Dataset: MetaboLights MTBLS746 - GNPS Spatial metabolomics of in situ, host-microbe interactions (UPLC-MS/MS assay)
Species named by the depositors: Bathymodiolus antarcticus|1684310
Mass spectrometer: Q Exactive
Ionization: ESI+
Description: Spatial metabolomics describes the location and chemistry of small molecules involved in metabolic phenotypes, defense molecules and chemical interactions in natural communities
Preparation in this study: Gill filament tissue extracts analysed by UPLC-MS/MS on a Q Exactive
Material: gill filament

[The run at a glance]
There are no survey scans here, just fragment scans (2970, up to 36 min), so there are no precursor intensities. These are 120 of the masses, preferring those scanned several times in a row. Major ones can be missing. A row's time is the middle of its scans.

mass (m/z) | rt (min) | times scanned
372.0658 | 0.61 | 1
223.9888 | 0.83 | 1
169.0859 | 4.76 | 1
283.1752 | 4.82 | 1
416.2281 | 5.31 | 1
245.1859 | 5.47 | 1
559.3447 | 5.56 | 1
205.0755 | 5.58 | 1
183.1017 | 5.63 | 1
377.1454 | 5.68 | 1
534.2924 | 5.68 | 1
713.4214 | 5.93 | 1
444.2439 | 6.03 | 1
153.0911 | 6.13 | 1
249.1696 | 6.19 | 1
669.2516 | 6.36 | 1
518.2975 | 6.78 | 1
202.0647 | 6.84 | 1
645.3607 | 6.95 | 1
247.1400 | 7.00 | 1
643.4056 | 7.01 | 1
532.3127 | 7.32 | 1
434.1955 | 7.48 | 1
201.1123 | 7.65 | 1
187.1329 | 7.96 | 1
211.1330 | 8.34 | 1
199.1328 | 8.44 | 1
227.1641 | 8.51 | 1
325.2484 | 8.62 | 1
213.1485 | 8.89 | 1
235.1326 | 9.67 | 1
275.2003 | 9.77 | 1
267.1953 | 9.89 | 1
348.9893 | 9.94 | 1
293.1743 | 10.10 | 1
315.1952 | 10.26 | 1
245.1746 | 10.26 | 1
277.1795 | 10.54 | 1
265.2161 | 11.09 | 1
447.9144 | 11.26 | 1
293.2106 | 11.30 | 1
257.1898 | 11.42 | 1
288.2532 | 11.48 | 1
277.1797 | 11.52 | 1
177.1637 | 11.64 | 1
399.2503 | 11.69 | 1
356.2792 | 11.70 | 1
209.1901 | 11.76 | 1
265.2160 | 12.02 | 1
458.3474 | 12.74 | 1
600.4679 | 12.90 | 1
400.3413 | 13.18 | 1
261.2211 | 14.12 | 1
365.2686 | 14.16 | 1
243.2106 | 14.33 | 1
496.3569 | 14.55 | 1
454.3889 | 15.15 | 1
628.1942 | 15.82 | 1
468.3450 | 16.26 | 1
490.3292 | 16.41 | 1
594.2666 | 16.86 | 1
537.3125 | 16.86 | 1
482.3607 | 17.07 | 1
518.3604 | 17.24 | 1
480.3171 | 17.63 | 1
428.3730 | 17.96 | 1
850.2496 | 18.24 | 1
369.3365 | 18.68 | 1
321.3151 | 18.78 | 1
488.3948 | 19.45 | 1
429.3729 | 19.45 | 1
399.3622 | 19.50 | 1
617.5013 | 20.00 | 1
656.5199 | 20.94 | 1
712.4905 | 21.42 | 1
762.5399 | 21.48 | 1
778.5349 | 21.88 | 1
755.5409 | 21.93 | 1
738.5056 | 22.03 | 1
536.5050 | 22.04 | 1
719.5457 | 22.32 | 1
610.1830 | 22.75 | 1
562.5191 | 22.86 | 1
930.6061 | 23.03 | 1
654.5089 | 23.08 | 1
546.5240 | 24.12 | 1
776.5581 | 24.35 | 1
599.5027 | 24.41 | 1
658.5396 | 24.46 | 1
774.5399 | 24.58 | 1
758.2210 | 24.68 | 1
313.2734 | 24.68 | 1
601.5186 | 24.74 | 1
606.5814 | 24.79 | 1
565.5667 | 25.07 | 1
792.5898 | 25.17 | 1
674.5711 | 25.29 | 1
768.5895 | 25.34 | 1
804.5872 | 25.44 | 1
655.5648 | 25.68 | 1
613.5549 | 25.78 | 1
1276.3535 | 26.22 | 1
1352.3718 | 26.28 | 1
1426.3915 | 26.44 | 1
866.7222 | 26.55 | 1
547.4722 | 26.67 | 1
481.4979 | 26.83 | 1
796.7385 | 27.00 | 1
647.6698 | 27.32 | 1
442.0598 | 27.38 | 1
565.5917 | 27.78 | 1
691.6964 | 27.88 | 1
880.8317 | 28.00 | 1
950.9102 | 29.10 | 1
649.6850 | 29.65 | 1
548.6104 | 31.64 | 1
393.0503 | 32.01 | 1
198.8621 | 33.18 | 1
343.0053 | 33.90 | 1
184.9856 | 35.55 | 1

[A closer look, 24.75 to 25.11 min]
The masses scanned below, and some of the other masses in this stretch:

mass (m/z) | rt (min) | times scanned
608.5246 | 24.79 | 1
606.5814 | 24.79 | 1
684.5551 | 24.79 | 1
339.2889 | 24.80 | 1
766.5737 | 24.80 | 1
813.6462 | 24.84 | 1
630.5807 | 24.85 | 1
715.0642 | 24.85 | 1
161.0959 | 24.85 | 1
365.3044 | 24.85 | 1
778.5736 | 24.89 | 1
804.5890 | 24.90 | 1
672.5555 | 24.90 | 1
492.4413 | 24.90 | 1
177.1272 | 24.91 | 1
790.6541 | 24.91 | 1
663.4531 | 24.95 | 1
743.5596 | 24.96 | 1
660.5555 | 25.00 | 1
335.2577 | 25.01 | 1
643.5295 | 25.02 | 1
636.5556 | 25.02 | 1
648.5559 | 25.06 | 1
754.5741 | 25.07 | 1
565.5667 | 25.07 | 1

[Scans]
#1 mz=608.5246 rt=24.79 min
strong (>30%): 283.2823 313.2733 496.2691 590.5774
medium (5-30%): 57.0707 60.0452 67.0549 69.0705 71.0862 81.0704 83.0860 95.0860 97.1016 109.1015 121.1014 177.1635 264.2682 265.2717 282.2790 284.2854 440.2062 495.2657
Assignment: Best ion formula, uncertain: C37H70NO5+.

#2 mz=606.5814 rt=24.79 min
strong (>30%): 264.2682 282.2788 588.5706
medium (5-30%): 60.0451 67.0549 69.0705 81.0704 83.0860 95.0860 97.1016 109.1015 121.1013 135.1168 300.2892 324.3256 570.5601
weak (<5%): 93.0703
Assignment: Lipid: Cer 18:1;O2/21:1 (C39H75NO3, [M+H]+). Double-bond positions are not determined.
Peak assignments: 135.1168: C10H15+; 121.1013: C9H13+; 109.1015: C8H13+; 97.1016: C7H13+; 95.0860: C7H11+; 93.0703: C7H9+; 83.0860: C6H11+; 81.0704: C6H9+; 69.0705: C5H9+; 67.0549: C5H7+; 60.0451: C2H6NO+

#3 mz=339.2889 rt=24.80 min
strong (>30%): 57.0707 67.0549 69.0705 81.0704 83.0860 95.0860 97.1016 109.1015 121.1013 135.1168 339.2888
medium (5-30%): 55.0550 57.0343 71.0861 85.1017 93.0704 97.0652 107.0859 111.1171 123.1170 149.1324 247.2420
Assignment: Likely formula C21H40O4 ([M+H-H2O]+, ion C21H39O3+). Confidence 0.98. Class: Glycerolipids.
Peak assignments: 339.2888: C21H39O3+ precursor; 247.2420: C18H31+ loss of C3H8O3; 149.1324: C11H17+; 135.1168: C10H15+; 123.1170: C9H15+; 121.1013: C9H13+; 111.1171: C8H15+; 109.1015: C8H13+; 107.0859: C8H11+; 97.1016: C7H13+; 97.0652: C6H9O+; 95.0860: C7H11+; 93.0704: C7H9+; 85.1017: C6H13+; 83.0860: C6H11+; 81.0704: C6H9+; 71.0861: C5H11+; 69.0705: C5H9+; 67.0549: C5H7+; 57.0707: C4H9+; 57.0343: C3H5O+; 55.0550: C4H7+

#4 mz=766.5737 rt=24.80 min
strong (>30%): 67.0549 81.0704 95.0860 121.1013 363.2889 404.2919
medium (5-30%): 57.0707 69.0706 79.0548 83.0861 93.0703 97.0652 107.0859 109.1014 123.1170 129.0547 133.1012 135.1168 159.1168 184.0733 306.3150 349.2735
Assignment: The ion is C44H81NO7P+. Confidence 0.92. Class: Glycerophospholipids.
Peak assignments: 184.0733: C5H15NO4P+; 159.1168: C12H15+; 135.1168: C10H15+; 133.1012: C10H13+; 129.0547: C6H9O3+; 123.1170: C9H15+; 121.1013: C9H13+; 109.1014: C8H13+; 107.0859: C8H11+; 97.0652: C6H9O+; 95.0860: C7H11+; 93.0703: C7H9+; 83.0861: C6H11+; 81.0704: C6H9+; 79.0548: C6H7+; 69.0706: C5H9+; 67.0549: C5H7+; 57.0707: C4H9+

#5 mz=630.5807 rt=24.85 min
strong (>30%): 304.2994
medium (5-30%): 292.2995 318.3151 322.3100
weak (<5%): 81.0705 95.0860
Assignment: The ion is C41H76NO3+.

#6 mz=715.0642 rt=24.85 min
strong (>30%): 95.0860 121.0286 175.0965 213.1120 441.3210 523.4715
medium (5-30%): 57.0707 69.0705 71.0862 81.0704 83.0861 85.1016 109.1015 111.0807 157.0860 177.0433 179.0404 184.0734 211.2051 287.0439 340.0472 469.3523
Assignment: Small ions: 157.0860 C8H13O3+, 111.0807 C7H11O+, 109.1015 C8H13+, 95.0860 C7H11+, 85.1016 C6H13+, 83.0861 C6H11+, 81.0704 C6H9+, 71.0862 C5H11+, 69.0705 C5H9+. Formula: undetermined. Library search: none.

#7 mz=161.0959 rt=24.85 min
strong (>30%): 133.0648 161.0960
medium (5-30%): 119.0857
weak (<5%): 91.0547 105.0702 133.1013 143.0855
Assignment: The ion is C11H13O+. Confidence 1.00.
Peak assignments: 161.0960: C11H13O+ precursor; 143.0855: C11H11+ loss of H2O; 133.1013: C10H13+ loss of CO; 133.0648: C9H9O+ loss of C2H4; 119.0857: C9H11+ loss of C2H2O; 105.0702: C8H9+ loss of C3H4O; 91.0547: C7H7+ loss of C4H6O

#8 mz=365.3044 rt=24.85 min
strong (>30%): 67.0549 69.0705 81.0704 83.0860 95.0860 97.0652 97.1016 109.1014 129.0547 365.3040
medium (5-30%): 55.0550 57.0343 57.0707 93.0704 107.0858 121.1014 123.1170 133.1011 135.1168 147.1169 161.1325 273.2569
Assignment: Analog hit: MG 18:1 | [M+H-H2O]+ | delta +26.0157 | +C2H2. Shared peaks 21, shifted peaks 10. Ion formula C23H41O3+. Probably C2H2 more (two carbons and a double bond); the site is not known. The formula is firmer than the structure.
Peak assignments: 365.3040: C23H41O3+ precursor; 161.1325: C12H17+; 147.1169: C11H15+; 135.1168: C10H15+; 133.1011: C10H13+; 123.1170: C9H15+; 121.1014: C9H13+; 109.1014: C8H13+; 107.0858: C8H11+; 97.1016: C7H13+; 97.0652: C6H9O+; 95.0860: C7H11+; 93.0704: C7H9+; 83.0860: C6H11+; 81.0704: C6H9+; 69.0705: C5H9+; 67.0549: C5H7+; 57.0707: C4H9+; 57.0343: C3H5O+; 55.0550: C4H7+

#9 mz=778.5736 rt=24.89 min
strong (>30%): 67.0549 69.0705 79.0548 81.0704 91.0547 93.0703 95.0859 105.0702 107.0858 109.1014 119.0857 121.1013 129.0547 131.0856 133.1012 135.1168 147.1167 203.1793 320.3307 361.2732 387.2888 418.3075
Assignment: The ion is C45H81NO7P+. Confidence 1.00.
Peak assignments: 203.1793: C15H23+; 147.1167: C11H15+; 135.1168: C10H15+; 133.1012: C10H13+; 131.0856: C10H11+; 129.0547: C6H9O3+; 121.1013: C9H13+; 119.0857: C9H11+; 109.1014: C8H13+; 107.0858: C8H11+; 105.0702: C8H9+; 95.0859: C7H11+; 93.0703: C7H9+; 91.0547: C7H7+; 81.0704: C6H9+; 79.0548: C6H7+; 69.0705: C5H9+; 67.0549: C5H7+

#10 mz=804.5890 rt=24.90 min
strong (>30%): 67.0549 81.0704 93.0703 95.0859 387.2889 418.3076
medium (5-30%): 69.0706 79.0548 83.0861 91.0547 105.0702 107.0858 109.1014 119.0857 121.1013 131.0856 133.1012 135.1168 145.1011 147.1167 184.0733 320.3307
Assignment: The ion is C47H83NO7P+. Confidence 0.96.
Peak assignments: 418.3076: C26H42O4+•; 184.0733: C5H15NO4P+; 147.1167: C11H15+; 145.1011: C11H13+; 135.1168: C10H15+; 133.1012: C10H13+; 131.0856: C10H11+; 121.1013: C9H13+; 119.0857: C9H11+; 109.1014: C8H13+; 107.0858: C8H11+; 105.0702: C8H9+; 95.0859: C7H11+; 93.0703: C7H9+; 91.0547: C7H7+; 83.0861: C6H11+; 81.0704: C6H9+; 79.0548: C6H7+; 69.0706: C5H9+; 67.0549: C5H7+

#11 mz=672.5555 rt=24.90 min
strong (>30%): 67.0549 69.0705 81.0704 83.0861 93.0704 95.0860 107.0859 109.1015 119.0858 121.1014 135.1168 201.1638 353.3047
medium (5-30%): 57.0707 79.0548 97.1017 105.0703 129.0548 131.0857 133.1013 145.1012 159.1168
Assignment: The ion is C42H74NO5+. Confidence 1.00.
Peak assignments: 201.1638: C15H21+; 159.1168: C12H15+; 145.1012: C11H13+; 135.1168: C10H15+; 133.1013: C10H13+; 131.0857: C10H11+; 129.0548: C6H9O3+; 121.1014: C9H13+; 119.0858: C9H11+; 109.1015: C8H13+; 107.0859: C8H11+; 105.0703: C8H9+; 97.1017: C7H13+; 95.0860: C7H11+; 93.0704: C7H9+; 83.0861: C6H11+; 81.0704: C6H9+; 79.0548: C6H7+; 69.0705: C5H9+; 67.0549: C5H7+; 57.0707: C4H9+

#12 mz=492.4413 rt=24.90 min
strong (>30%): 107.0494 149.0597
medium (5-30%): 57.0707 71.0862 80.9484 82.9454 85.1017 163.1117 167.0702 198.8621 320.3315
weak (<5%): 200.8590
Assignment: Likely formula C31H54O3 ([M+NH4]+, ion C31H58NO3+). Confidence 0.98. Class: Fatty Acyls.
Chance of each structure for C31H54O3 [M+NH4]+: octadecyl 3-(3-tert-butyl-4-hydroxyphenyl)propanoate, CCCCCCCCCCCCCCCCCCOC(=O)CCc1ccc(O)c(C(C)(C)C)c1, p=24%; tetradecyl 3-(3,5-ditert-butyl-4-hydroxyphenyl)propanoate, CCCCCCCCCCCCCCOC(=O)CCc1cc(C(C)(C)C)c(O)c(C(C)(C)C)c1, p=15%; octadecan-2-yl 3-(3-tert-butyl-4-hydroxyphenyl)propanoate, CCCCCCCCCCCCCCCCC(C)OC(=O)CCc1ccc(O)c(C(C)(C)C)c1, p=4%; something else, p=57%
Peak assignments: 320.3315: C22H42N+; 167.0702: C9H11O3+; 163.1117: C11H15O+; 149.0597: C9H9O2+; 107.0494: C7H7O+; 85.1017: C6H13+; 71.0862: C5H11+; 57.0707: C4H9+

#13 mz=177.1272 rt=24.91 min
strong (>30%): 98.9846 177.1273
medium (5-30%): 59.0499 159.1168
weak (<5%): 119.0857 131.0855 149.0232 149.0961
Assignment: The ion is C12H17O+.

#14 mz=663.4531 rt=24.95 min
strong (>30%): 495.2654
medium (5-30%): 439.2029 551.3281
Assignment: [M+H]+ of C42H63O4P, probably Tris(2,4-di-tert-butylphenyl)phosphate, CC(C)(C)c1ccc(OP(=O)(Oc2ccc(C(C)(C)C)cc2C(C)(C)C)Oc2ccc(C(C)(C)C)cc2C(C)(C)C)c(C(C)(C)C)c1.

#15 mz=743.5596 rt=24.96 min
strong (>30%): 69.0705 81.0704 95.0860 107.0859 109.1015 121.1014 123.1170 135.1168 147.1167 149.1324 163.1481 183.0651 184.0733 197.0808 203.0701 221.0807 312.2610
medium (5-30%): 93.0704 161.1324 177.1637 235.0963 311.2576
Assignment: Small ions: 163.1481 C12H19+, 149.1324 C11H17+, 147.1167 C11H15+, 135.1168 C10H15+, 123.1170 C9H15+, 121.1014 C9H13+, 109.1015 C8H13+, 107.0859 C8H11+, 95.0860 C7H11+, 93.0704 C7H9+, 81.0704 C6H9+, 69.0705 C5H9+. Formula: undetermined. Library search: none.

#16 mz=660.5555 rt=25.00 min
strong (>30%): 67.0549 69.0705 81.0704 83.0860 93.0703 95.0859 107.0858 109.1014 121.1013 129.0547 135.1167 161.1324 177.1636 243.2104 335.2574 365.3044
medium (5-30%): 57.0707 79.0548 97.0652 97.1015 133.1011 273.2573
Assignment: The ion is C41H74NO5+. Confidence 1.00.
Peak assignments: 243.2104: C18H27+; 177.1636: C13H21+; 161.1324: C12H17+; 135.1167: C10H15+; 133.1011: C10H13+; 129.0547: C6H9O3+; 121.1013: C9H13+; 109.1014: C8H13+; 107.0858: C8H11+; 97.1015: C7H13+; 97.0652: C6H9O+; 95.0859: C7H11+; 93.0703: C7H9+; 83.0860: C6H11+; 81.0704: C6H9+; 79.0548: C6H7+; 69.0705: C5H9+; 67.0549: C5H7+; 57.0707: C4H9+

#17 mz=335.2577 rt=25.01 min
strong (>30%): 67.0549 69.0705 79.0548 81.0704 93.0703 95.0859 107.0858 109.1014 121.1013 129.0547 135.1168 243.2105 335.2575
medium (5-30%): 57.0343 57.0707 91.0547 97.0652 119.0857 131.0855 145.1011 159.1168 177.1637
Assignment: The ion is C21H35O3+. Possibly formed in the source. Confidence 1.00.
Peak assignments: 335.2575: C21H35O3+ precursor; 243.2105: C18H27+ loss of C3H8O3; 177.1637: C13H21+; 159.1168: C12H15+; 145.1011: C11H13+; 135.1168: C10H15+; 131.0855: C10H11+; 129.0547: C6H9O3+; 121.1013: C9H13+; 119.0857: C9H11+; 109.1014: C8H13+; 107.0858: C8H11+; 97.0652: C6H9O+; 95.0859: C7H11+; 93.0703: C7H9+; 91.0547: C7H7+; 81.0704: C6H9+; 79.0548: C6H7+; 69.0705: C5H9+; 67.0549: C5H7+; 57.0707: C4H9+; 57.0343: C3H5O+

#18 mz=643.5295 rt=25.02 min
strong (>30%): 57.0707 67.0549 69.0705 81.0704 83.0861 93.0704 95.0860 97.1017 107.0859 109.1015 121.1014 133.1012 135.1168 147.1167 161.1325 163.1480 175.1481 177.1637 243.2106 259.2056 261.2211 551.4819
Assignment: The ion is C41H71O5+. Confidence 0.97.
Peak assignments: 261.2211: C18H29O+; 259.2056: C18H27O+; 243.2106: C18H27+; 177.1637: C13H21+; 175.1481: C13H19+; 163.1480: C12H19+; 161.1325: C12H17+; 147.1167: C11H15+; 135.1168: C10H15+; 133.1012: C10H13+; 121.1014: C9H13+; 109.1015: C8H13+; 107.0859: C8H11+; 97.1017: C7H13+; 95.0860: C7H11+; 93.0704: C7H9+; 83.0861: C6H11+; 81.0704: C6H9+; 69.0705: C5H9+; 67.0549: C5H7+; 57.0707: C4H9+

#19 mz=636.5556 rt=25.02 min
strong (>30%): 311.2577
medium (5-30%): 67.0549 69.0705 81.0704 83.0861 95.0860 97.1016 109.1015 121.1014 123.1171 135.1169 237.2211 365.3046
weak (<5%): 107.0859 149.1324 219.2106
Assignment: Level 3: DG 16:1_20:2 | C39H70O5 | [M+NH4]+. Chain lengths come from the fragments; sn-positions and double-bond positions are open.
Peak assignments: 237.2211: C16H29O+; 219.2106: C16H27+; 149.1324: C11H17+; 135.1169: C10H15+; 123.1171: C9H15+; 121.1014: C9H13+; 109.1015: C8H13+; 107.0859: C8H11+; 97.1016: C7H13+; 95.0860: C7H11+; 83.0861: C6H11+; 81.0704: C6H9+; 69.0705: C5H9+; 67.0549: C5H7+

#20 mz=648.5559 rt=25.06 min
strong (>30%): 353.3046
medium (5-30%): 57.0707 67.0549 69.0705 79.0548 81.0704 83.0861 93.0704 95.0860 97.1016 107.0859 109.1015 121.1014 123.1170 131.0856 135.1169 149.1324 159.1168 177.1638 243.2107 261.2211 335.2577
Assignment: The ion is C40H74NO5+. Confidence 0.99.
Peak assignments: 261.2211: C18H29O+; 243.2107: C18H27+; 177.1638: C13H21+; 159.1168: C12H15+; 149.1324: C11H17+; 135.1169: C10H15+; 131.0856: C10H11+; 123.1170: C9H15+; 121.1014: C9H13+; 109.1015: C8H13+; 107.0859: C8H11+; 97.1016: C7H13+; 95.0860: C7H11+; 93.0704: C7H9+; 83.0861: C6H11+; 81.0704: C6H9+; 79.0548: C6H7+; 69.0705: C5H9+; 67.0549: C5H7+; 57.0707: C4H9+

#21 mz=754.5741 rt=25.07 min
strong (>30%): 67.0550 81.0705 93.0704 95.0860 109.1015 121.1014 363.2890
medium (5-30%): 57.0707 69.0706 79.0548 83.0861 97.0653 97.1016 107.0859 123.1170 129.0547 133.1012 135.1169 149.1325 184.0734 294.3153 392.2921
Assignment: The ion is C43H81NO7P+. Confidence 1.00. Class: Glycerophospholipids.
Peak assignments: 392.2921: C24H40O4+•; 184.0734: C5H15NO4P+; 149.1325: C11H17+; 135.1169: C10H15+; 133.1012: C10H13+; 129.0547: C6H9O3+; 123.1170: C9H15+; 121.1014: C9H13+; 109.1015: C8H13+; 107.0859: C8H11+; 97.1016: C7H13+; 97.0653: C6H9O+; 95.0860: C7H11+; 93.0704: C7H9+; 83.0861: C6H11+; 81.0705: C6H9+; 79.0548: C6H7+; 69.0706: C5H9+; 67.0550: C5H7+; 57.0707: C4H9+

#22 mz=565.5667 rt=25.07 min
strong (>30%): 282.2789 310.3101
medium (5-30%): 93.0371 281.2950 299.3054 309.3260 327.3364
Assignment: The ion is C36H73N2O2+.

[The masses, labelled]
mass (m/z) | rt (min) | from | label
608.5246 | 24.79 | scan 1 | tentatively C37H70NO5+
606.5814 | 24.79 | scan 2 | Cer 18:1;O2/21:1, C39H75NO3 [M+H]+
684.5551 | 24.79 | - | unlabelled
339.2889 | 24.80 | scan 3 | probably C21H40O4 [M+H-H2O]+
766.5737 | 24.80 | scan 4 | C44H81NO7P+
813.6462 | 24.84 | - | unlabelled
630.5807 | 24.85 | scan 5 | probably C41H76NO3+
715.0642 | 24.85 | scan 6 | unlabelled
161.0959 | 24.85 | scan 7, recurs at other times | C11H13O+ (perhaps background, or a peak's tail)
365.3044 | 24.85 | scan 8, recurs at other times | C23H41O3+ (perhaps background, or a peak's tail)
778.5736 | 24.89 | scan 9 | C45H81NO7P+
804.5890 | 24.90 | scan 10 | C47H83NO7P+
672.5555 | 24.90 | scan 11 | C42H74NO5+
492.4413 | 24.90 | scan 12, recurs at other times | probably C31H54O3 [M+NH4]+ (perhaps background, or a peak's tail)
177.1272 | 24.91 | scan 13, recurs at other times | probably C12H17O+ (perhaps background, or a peak's tail)
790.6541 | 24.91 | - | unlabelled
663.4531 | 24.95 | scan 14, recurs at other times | likely Tris(2,4-di-tert-butylphenyl)phosphate, C42H63O4P [M+H]+, usually a lab contaminant (perhaps background, or a peak's tail)
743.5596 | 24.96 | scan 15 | unlabelled
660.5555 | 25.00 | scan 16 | C41H74NO5+
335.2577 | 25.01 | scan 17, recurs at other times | C21H35O3+ (perhaps background, or a peak's tail)
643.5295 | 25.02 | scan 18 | C41H71O5+
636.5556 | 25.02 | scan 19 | DG 16:1_20:2, C39H70O5 [M+NH4]+
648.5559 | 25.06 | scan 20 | C40H74NO5+
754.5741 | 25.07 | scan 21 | C43H81NO7P+
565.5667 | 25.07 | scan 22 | probably C36H73N2O2+